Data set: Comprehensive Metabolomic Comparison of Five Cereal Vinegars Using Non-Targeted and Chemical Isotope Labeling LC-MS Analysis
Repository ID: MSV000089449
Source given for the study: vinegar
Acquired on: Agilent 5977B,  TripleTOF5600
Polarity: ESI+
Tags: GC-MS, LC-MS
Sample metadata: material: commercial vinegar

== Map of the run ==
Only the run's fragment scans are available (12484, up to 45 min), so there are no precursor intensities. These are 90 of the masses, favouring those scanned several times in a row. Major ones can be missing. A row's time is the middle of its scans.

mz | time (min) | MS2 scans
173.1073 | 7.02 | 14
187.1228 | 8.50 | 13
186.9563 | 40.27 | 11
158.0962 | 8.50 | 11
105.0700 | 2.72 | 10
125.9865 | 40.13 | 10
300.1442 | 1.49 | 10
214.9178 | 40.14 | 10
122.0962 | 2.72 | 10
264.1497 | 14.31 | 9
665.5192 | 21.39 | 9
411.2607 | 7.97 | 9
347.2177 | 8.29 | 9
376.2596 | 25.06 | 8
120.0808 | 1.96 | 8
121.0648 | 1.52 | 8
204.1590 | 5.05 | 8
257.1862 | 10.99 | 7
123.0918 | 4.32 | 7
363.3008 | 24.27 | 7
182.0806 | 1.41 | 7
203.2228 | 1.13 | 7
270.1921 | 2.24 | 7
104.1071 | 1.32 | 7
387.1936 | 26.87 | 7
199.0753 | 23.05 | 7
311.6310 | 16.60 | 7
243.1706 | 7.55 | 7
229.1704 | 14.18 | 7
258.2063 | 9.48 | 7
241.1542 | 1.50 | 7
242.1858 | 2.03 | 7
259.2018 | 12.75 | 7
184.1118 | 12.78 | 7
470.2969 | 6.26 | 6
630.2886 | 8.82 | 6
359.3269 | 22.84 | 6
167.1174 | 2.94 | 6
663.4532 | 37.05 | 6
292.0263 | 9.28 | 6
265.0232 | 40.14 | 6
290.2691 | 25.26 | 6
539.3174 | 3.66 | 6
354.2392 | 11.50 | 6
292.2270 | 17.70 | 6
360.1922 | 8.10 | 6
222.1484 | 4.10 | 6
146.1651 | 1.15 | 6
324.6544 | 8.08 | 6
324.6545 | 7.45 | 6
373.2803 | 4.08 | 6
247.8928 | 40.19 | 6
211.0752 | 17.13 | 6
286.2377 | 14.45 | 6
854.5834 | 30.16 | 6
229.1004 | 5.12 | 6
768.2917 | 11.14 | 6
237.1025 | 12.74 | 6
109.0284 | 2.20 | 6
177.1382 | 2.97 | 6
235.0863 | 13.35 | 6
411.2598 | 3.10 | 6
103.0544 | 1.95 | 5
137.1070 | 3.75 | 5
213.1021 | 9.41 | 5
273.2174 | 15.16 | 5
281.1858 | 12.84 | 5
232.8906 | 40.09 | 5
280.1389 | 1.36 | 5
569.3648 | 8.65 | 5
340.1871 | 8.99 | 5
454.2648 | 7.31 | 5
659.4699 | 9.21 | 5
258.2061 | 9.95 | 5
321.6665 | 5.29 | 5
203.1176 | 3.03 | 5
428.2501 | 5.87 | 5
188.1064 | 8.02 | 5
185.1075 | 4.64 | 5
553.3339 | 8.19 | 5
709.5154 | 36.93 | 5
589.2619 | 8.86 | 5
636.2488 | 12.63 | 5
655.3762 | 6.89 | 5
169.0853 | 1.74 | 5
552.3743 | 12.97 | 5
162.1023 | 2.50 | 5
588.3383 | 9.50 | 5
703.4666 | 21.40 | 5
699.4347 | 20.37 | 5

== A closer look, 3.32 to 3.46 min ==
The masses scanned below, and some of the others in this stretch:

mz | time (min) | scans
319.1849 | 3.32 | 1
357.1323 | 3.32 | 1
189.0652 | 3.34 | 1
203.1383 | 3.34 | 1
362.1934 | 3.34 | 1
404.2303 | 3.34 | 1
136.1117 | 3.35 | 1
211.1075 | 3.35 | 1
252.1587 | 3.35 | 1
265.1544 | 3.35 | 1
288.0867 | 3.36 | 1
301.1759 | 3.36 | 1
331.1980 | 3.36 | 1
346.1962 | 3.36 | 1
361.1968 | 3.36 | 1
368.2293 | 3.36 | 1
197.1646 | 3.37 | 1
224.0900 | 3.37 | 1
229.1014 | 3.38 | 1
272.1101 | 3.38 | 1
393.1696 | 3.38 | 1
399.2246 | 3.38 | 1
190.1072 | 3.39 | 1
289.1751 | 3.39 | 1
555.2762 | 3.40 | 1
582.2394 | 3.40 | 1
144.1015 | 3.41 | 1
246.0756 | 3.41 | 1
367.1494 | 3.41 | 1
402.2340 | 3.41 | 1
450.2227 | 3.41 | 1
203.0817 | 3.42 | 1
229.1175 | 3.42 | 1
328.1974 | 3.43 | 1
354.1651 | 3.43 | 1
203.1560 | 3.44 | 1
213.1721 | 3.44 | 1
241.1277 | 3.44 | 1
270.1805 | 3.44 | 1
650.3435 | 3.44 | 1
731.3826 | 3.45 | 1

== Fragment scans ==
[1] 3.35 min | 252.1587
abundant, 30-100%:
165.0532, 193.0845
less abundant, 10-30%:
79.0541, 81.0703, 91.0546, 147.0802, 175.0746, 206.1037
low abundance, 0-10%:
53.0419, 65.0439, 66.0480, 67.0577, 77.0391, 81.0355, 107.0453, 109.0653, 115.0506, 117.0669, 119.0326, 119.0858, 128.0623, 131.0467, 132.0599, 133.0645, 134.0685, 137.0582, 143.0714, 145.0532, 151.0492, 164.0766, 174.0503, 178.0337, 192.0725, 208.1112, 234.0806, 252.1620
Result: The ion is C14H22NO3+. Estimated probability 1.00.
Annotated peaks: 252.1620 C14H22NO3+ precursor; 193.0845 C11H13O3+ loss of C3H9N; 175.0746 C11H11O2+; 147.0802 C10H11O+; 133.0645 C9H9O+; 119.0858 C9H11+; 91.0546 C7H7+; 81.0703 C6H9+; 79.0541 C6H7+; 77.0391 C6H5+

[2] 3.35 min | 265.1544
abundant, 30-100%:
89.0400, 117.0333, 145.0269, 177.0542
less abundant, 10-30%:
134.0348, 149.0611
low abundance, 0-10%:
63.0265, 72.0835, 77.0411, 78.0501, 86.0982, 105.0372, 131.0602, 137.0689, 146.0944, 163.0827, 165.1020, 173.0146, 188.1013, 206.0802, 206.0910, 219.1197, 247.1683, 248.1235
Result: [M+H]+ of Feruloylputrescine (C14H20N2O3); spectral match. COc1cc(C=CC(=O)NCCCCN)ccc1O.
Annotated peaks: 177.0542 C10H9O3+ feruloyl acylium; 117.0333 C8H5O+

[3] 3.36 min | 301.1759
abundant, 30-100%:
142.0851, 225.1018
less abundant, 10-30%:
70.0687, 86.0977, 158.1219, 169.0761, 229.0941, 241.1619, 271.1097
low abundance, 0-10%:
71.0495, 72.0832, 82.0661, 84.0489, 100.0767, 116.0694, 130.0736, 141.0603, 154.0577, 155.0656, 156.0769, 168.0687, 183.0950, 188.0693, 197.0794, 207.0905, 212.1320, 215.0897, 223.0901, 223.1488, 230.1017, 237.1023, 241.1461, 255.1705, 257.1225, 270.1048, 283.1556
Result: Ion formula probably C14H25N2O5+. This spectrum alone may not be enough to confirm it. Estimated probability 0.61.
Annotated peaks: 229.0941 C10H15NO5+•; 197.0794 C10H13O4+; 188.0693 C11H10NO2+; 169.0761 C11H9N2+; 155.0656 C3H11N2O5+; 142.0851 C7H12NO2+; 116.0694 C5H10NO2+; 100.0767 C5H10NO+; 82.0661 C5H8N+

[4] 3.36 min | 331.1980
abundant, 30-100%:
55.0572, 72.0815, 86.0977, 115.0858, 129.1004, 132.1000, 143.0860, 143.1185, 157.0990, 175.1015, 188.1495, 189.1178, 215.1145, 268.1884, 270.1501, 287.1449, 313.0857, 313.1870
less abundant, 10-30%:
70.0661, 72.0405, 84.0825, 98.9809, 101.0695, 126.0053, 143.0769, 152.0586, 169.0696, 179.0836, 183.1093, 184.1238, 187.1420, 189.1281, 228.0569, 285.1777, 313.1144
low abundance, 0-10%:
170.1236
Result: Losses from the precursor: H2O to 313.1870. Low-mass fragments fit 143.1185 C7H15N2O+, 115.0858 C5H11N2O+, 86.0977 C5H12N+, 72.0815 C4H10N+, 70.0661 C4H8N+.

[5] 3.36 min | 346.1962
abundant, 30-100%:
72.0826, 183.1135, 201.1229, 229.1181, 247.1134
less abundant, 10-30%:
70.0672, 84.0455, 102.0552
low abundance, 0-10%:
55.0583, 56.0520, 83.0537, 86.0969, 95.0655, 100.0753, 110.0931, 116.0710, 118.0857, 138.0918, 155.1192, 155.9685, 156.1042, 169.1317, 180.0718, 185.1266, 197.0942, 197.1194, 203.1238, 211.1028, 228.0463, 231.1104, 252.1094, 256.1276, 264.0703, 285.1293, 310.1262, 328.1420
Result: Ion C15H28N3O6+, likely [M+H]+ of C15H27N3O6; structure open. Estimated probability 0.92.
Annotated peaks: 256.1276 C11H18N3O4+ loss of C4H10O2; 229.1181 C10H17N2O4+; 201.1229 C9H17N2O3+; 183.1135 C9H15N2O2+; 138.0918 C8H12NO+; 118.0857 C5H12NO2+; 116.0710 C5H10NO2+; 102.0552 C4H8NO2+; 84.0455 C4H6NO+
Structure candidates for C15H27N3O6 [M+H]+, most likely first: Glu-Val-Val, CC(C)C(NC(=O)C(NC(=O)C(N)CCC(=O)O)C(C)C)C(=O)O: 0.45; Val-Glu-Val, CC(C)C(N)C(=O)NC(CCC(=O)O)C(=O)NC(C(=O)O)C(C)C: 0.04; Leu-Asp-Val, CC(C)CC(N)C(=O)NC(CC(=O)O)C(=O)NC(C(=O)O)C(C)C: 0.03; something else: 0.48

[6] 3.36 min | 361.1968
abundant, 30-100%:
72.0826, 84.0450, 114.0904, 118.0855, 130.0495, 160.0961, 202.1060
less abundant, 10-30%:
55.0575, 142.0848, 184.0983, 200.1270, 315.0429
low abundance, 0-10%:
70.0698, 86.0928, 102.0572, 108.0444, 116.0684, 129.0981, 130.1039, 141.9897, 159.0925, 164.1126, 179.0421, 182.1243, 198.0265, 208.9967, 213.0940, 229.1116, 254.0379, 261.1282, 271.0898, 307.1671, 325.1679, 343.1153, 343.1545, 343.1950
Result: Low-mass fragments fit 130.0495 C5H8NO3+, 118.0855 C5H12NO2+, 84.0450 C4H6NO+.

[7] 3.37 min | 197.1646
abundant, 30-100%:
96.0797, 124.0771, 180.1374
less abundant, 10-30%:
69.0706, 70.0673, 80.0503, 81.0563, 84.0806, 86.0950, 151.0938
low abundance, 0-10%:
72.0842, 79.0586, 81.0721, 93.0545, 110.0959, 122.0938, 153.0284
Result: Ion formula probably C11H21N2O+. This spectrum alone may not be enough to confirm it. Estimated probability 0.80.
Annotated peaks: 180.1374 C11H18NO+ loss of NH3; 96.0797 C6H10N+; 84.0806 C5H10N+; 80.0503 C5H6N+; 69.0706 C5H9+

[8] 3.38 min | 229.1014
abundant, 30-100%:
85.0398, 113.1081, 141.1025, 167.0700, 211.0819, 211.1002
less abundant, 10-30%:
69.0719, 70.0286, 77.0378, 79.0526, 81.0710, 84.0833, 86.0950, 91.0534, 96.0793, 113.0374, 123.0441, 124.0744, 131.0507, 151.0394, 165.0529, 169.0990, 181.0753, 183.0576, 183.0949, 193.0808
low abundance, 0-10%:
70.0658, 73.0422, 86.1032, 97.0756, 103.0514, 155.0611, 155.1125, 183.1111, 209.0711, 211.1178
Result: Losses from the precursor: 2 H2O to 193.0808. Low-mass fragments fit 113.1081 C6H13N2+, 97.0756 C5H9N2+, 85.0398 C3H5N2O+, 81.0710 C6H9+, 70.0658 C4H8N+, 70.0286 C3H4NO+.

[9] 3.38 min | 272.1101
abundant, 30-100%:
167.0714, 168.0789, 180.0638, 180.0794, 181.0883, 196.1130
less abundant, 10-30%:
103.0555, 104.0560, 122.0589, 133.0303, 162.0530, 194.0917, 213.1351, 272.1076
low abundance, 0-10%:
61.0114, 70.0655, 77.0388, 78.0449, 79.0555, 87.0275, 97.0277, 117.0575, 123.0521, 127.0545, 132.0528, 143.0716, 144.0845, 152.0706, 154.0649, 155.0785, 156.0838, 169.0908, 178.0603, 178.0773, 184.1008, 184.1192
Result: Ion C16H18NOS+, likely [M+H]+ of C16H17NOS; structure open. Estimated probability 0.78.
Annotated peaks: 272.1076 C16H18NOS+ precursor; 196.1130 C14H14N+ loss of C2H4OS; 181.0883 C13H11N+•; 180.0794 C13H10N+ loss of C3H8OS; 156.0838 C8H14NS+; 154.0649 C11H8N+; 127.0545 C10H7+; 122.0589 C7H8NO+; 103.0555 C8H7+; 87.0275 C4H7S+; 77.0388 C6H5+; 70.0655 C4H8N+; 61.0114 C2H5S+
Structure candidates for C16H17NOS [M+H]+, most likely first: S-[4-(8-methylquinolin-7-yl)but-3-enyl] ethanethioate, CC(=O)SCCC=Cc1ccc2cccnc2c1C: 0.09; S-[4-(4-aminonaphthalen-1-yl)but-3-enyl] ethanethioate, CC(=O)SCCC=Cc1ccc(N)c2ccccc12: 0.06; S-[4-(5-aminonaphthalen-1-yl)but-3-enyl] ethanethioate, CC(=O)SCCC=Cc1cccc2c(N)cccc12: 0.04; something else: 0.81

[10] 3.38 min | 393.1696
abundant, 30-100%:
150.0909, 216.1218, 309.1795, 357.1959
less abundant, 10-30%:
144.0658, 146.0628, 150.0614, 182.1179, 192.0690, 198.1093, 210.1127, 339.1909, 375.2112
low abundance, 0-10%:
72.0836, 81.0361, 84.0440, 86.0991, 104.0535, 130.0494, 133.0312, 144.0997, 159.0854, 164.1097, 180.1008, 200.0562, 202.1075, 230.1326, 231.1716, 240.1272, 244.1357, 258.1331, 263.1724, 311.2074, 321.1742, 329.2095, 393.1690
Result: Low-mass fragments fit 144.0658 C6H10NO3+, 130.0494 C5H8NO3+.

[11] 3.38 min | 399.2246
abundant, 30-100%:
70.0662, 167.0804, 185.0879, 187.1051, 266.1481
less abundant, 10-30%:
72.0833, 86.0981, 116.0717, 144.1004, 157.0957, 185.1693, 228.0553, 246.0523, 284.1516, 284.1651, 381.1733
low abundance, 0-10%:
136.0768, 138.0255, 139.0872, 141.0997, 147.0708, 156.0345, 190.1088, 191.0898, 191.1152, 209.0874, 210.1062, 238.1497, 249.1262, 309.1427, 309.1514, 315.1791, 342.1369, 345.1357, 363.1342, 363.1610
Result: Low-mass fragments fit 139.0872 C7H11N2O+, 136.0768 C8H10NO+, 116.0717 C5H10NO2+, 70.0662 C4H8N+.

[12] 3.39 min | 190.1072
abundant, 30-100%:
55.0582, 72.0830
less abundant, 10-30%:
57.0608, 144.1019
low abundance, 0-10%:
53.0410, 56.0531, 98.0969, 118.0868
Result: Ion formula probably C8H16NO4+. This spectrum alone may not be enough to confirm it. Some main peaks are unassigned, so the spectrum may be mixed.

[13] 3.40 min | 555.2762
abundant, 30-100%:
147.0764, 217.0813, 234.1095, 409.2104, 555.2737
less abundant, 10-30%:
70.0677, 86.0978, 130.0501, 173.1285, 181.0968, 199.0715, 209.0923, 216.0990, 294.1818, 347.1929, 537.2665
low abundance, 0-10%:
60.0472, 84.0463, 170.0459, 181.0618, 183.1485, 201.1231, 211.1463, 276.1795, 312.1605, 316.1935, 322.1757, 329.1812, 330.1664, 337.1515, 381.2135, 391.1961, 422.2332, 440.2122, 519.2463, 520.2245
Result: Ion C24H39N6O9+, likely [M+H]+ of C24H38N6O9; structure open. Estimated probability 0.98. Likely class: Polypeptides.
Annotated peaks: 555.2737 C24H39N6O9+ precursor; 537.2665 C24H37N6O8+ loss of H2O; 409.2104 C19H29N4O6+; 347.1929 C14H27N4O6+; 330.1664 C14H24N3O6+; 322.1757 C16H24N3O4+; 312.1605 C19H22NO3+; 294.1818 C15H24N3O3+; 276.1795 C13H26NO5+; 234.1095 C8H16N3O5+; 217.0813 C8H13N2O5+; 216.0990 C8H14N3O4+; 209.0923 C10H13N2O3+; 201.1231 C9H17N2O3+; 183.1485 C10H19N2O+; 181.0968 C9H13N2O2+; 181.0618 C8H9N2O3+; 173.1285 C8H17N2O2+; 147.0764 C5H11N2O3+; 130.0501 C5H8NO3+

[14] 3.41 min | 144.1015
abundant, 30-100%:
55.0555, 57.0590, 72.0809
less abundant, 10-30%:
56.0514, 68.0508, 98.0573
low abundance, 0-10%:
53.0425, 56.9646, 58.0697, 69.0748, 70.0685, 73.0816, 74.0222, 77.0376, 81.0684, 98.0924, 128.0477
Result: The ion is C7H14NO2+.

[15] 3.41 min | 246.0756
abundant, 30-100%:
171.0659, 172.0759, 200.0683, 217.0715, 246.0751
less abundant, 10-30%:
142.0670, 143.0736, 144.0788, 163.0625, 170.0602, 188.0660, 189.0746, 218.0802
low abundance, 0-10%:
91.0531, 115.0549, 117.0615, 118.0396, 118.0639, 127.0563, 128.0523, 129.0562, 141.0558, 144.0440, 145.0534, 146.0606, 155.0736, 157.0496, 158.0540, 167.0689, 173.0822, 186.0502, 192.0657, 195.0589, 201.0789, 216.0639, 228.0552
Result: Ion C13H12NO4+, likely [M+H]+ of C13H11NO4; structure open.

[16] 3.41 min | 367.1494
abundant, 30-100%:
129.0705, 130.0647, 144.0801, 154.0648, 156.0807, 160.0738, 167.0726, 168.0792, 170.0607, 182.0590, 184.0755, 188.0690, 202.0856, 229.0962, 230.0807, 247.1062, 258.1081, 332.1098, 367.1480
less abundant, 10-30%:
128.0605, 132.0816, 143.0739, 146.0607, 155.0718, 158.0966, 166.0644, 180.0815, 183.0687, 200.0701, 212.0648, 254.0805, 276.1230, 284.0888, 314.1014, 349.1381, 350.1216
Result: The ion at 184.0755 would be the monomer if this is a proton-bound dimer. Losses from the precursor: NH3 to 350.1216, H2O to 349.1381. Tentative formulas, best first: C17H23N2O7+ 0.83. If right, neutral C17H22N2O7, [M+H]+. Under C17H23N2O7+: fragment formulas: 350.1216 C17H20NO7+, 349.1381 C17H21N2O6+, 314.1014 C17H16NO5+, 276.1230 C15H18NO4+, 254.0805 C15H12NO3+, 247.1062 C13H15N2O3+, 230.0807 C13H12NO3+, 229.0962 C13H13N2O2+, 202.0856 C12H12NO2+, 200.0701 C12H10NO2+, 184.0755 C12H10NO+, 182.0590 C12H8NO+, 180.0815 C13H10N+, 170.0607 C11H8NO+, 166.0644 C12H8N+, 158.0966 C11H12N+, 156.0807 C11H10N+, 154.0648 C11H8N+, 146.0607 C9H8NO+, 144.0801 C10H10N+, 132.0816 C9H10N+, 130.0647 C9H8N+, 129.0705 C10H9+. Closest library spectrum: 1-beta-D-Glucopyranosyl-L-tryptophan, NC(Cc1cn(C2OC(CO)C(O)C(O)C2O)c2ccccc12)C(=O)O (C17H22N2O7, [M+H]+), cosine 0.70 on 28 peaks; too weak to name it.

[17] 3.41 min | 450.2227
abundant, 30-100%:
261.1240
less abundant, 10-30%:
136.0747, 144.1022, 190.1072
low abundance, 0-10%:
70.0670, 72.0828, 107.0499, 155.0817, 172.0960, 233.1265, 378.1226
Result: Tentative formulas, best first: C22H32N3O7+ 0.14.

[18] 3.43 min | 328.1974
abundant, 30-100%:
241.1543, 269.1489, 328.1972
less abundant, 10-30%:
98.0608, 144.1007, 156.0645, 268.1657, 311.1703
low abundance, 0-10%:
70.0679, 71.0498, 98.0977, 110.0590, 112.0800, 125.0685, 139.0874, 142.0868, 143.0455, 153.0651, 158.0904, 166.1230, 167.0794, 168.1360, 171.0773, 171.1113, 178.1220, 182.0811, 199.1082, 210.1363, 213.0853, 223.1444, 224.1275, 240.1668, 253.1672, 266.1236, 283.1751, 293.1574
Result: Ion C14H26N5O4+, likely [M+H]+ of C14H25N5O4; structure open. Estimated probability 0.99. Likely class: Carboxylic acids and derivatives.
Annotated peaks: 328.1972 C14H26N5O4+ precursor; 311.1703 C14H23N4O4+ loss of NH3; 269.1489 C13H21N2O4+ loss of CH5N3; 268.1657 C13H22N3O3+ loss of CH4N2O; 241.1543 C12H21N2O3+ loss of C2H5N3O; 224.1275 C12H18NO3+; 223.1444 C12H19N2O2+; 199.1082 C9H15N2O3+; 153.0651 C7H9N2O2+; 143.0455 C5H7N2O3+; 139.0874 C7H11N2O+; 98.0608 C5H8NO+

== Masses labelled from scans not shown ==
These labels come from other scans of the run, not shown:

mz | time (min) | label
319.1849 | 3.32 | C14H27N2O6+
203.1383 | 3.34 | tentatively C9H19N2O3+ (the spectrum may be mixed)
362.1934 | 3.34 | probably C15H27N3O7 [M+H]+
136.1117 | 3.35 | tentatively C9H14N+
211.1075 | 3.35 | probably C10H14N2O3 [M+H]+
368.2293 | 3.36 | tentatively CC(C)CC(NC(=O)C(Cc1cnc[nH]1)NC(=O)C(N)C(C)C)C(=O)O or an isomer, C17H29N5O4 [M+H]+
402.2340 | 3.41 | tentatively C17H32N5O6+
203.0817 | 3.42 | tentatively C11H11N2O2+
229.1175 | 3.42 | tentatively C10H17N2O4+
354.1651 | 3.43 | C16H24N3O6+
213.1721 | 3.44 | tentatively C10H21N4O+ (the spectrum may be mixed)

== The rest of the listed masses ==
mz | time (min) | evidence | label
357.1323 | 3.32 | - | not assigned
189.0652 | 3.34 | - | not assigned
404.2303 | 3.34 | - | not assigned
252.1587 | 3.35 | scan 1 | C14H22NO3+
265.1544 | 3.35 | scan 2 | putatively Feruloylputrescine, C14H20N2O3 [M+H]+
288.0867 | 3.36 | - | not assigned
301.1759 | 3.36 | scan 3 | tentatively C14H25N2O5+
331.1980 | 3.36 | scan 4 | not assigned
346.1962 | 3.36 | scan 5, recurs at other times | probably C15H27N3O6 [M+H]+ (perhaps background, or a peak's tail)
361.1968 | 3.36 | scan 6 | not assigned
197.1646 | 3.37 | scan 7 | tentatively C11H21N2O+
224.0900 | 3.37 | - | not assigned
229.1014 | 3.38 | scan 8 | not assigned
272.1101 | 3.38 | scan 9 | probably C16H17NOS [M+H]+
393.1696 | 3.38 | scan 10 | not assigned
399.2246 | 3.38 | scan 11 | not assigned
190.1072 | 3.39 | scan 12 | tentatively C8H16NO4+ (the spectrum may be mixed)
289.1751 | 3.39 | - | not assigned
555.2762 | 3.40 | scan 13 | probably C24H38N6O9 [M+H]+
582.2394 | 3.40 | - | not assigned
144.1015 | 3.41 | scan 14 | probably C7H14NO2+
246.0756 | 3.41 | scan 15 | probably C13H11NO4 [M+H]+
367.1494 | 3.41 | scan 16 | not assigned
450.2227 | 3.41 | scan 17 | not assigned
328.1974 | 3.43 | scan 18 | probably C14H25N5O4 [M+H]+
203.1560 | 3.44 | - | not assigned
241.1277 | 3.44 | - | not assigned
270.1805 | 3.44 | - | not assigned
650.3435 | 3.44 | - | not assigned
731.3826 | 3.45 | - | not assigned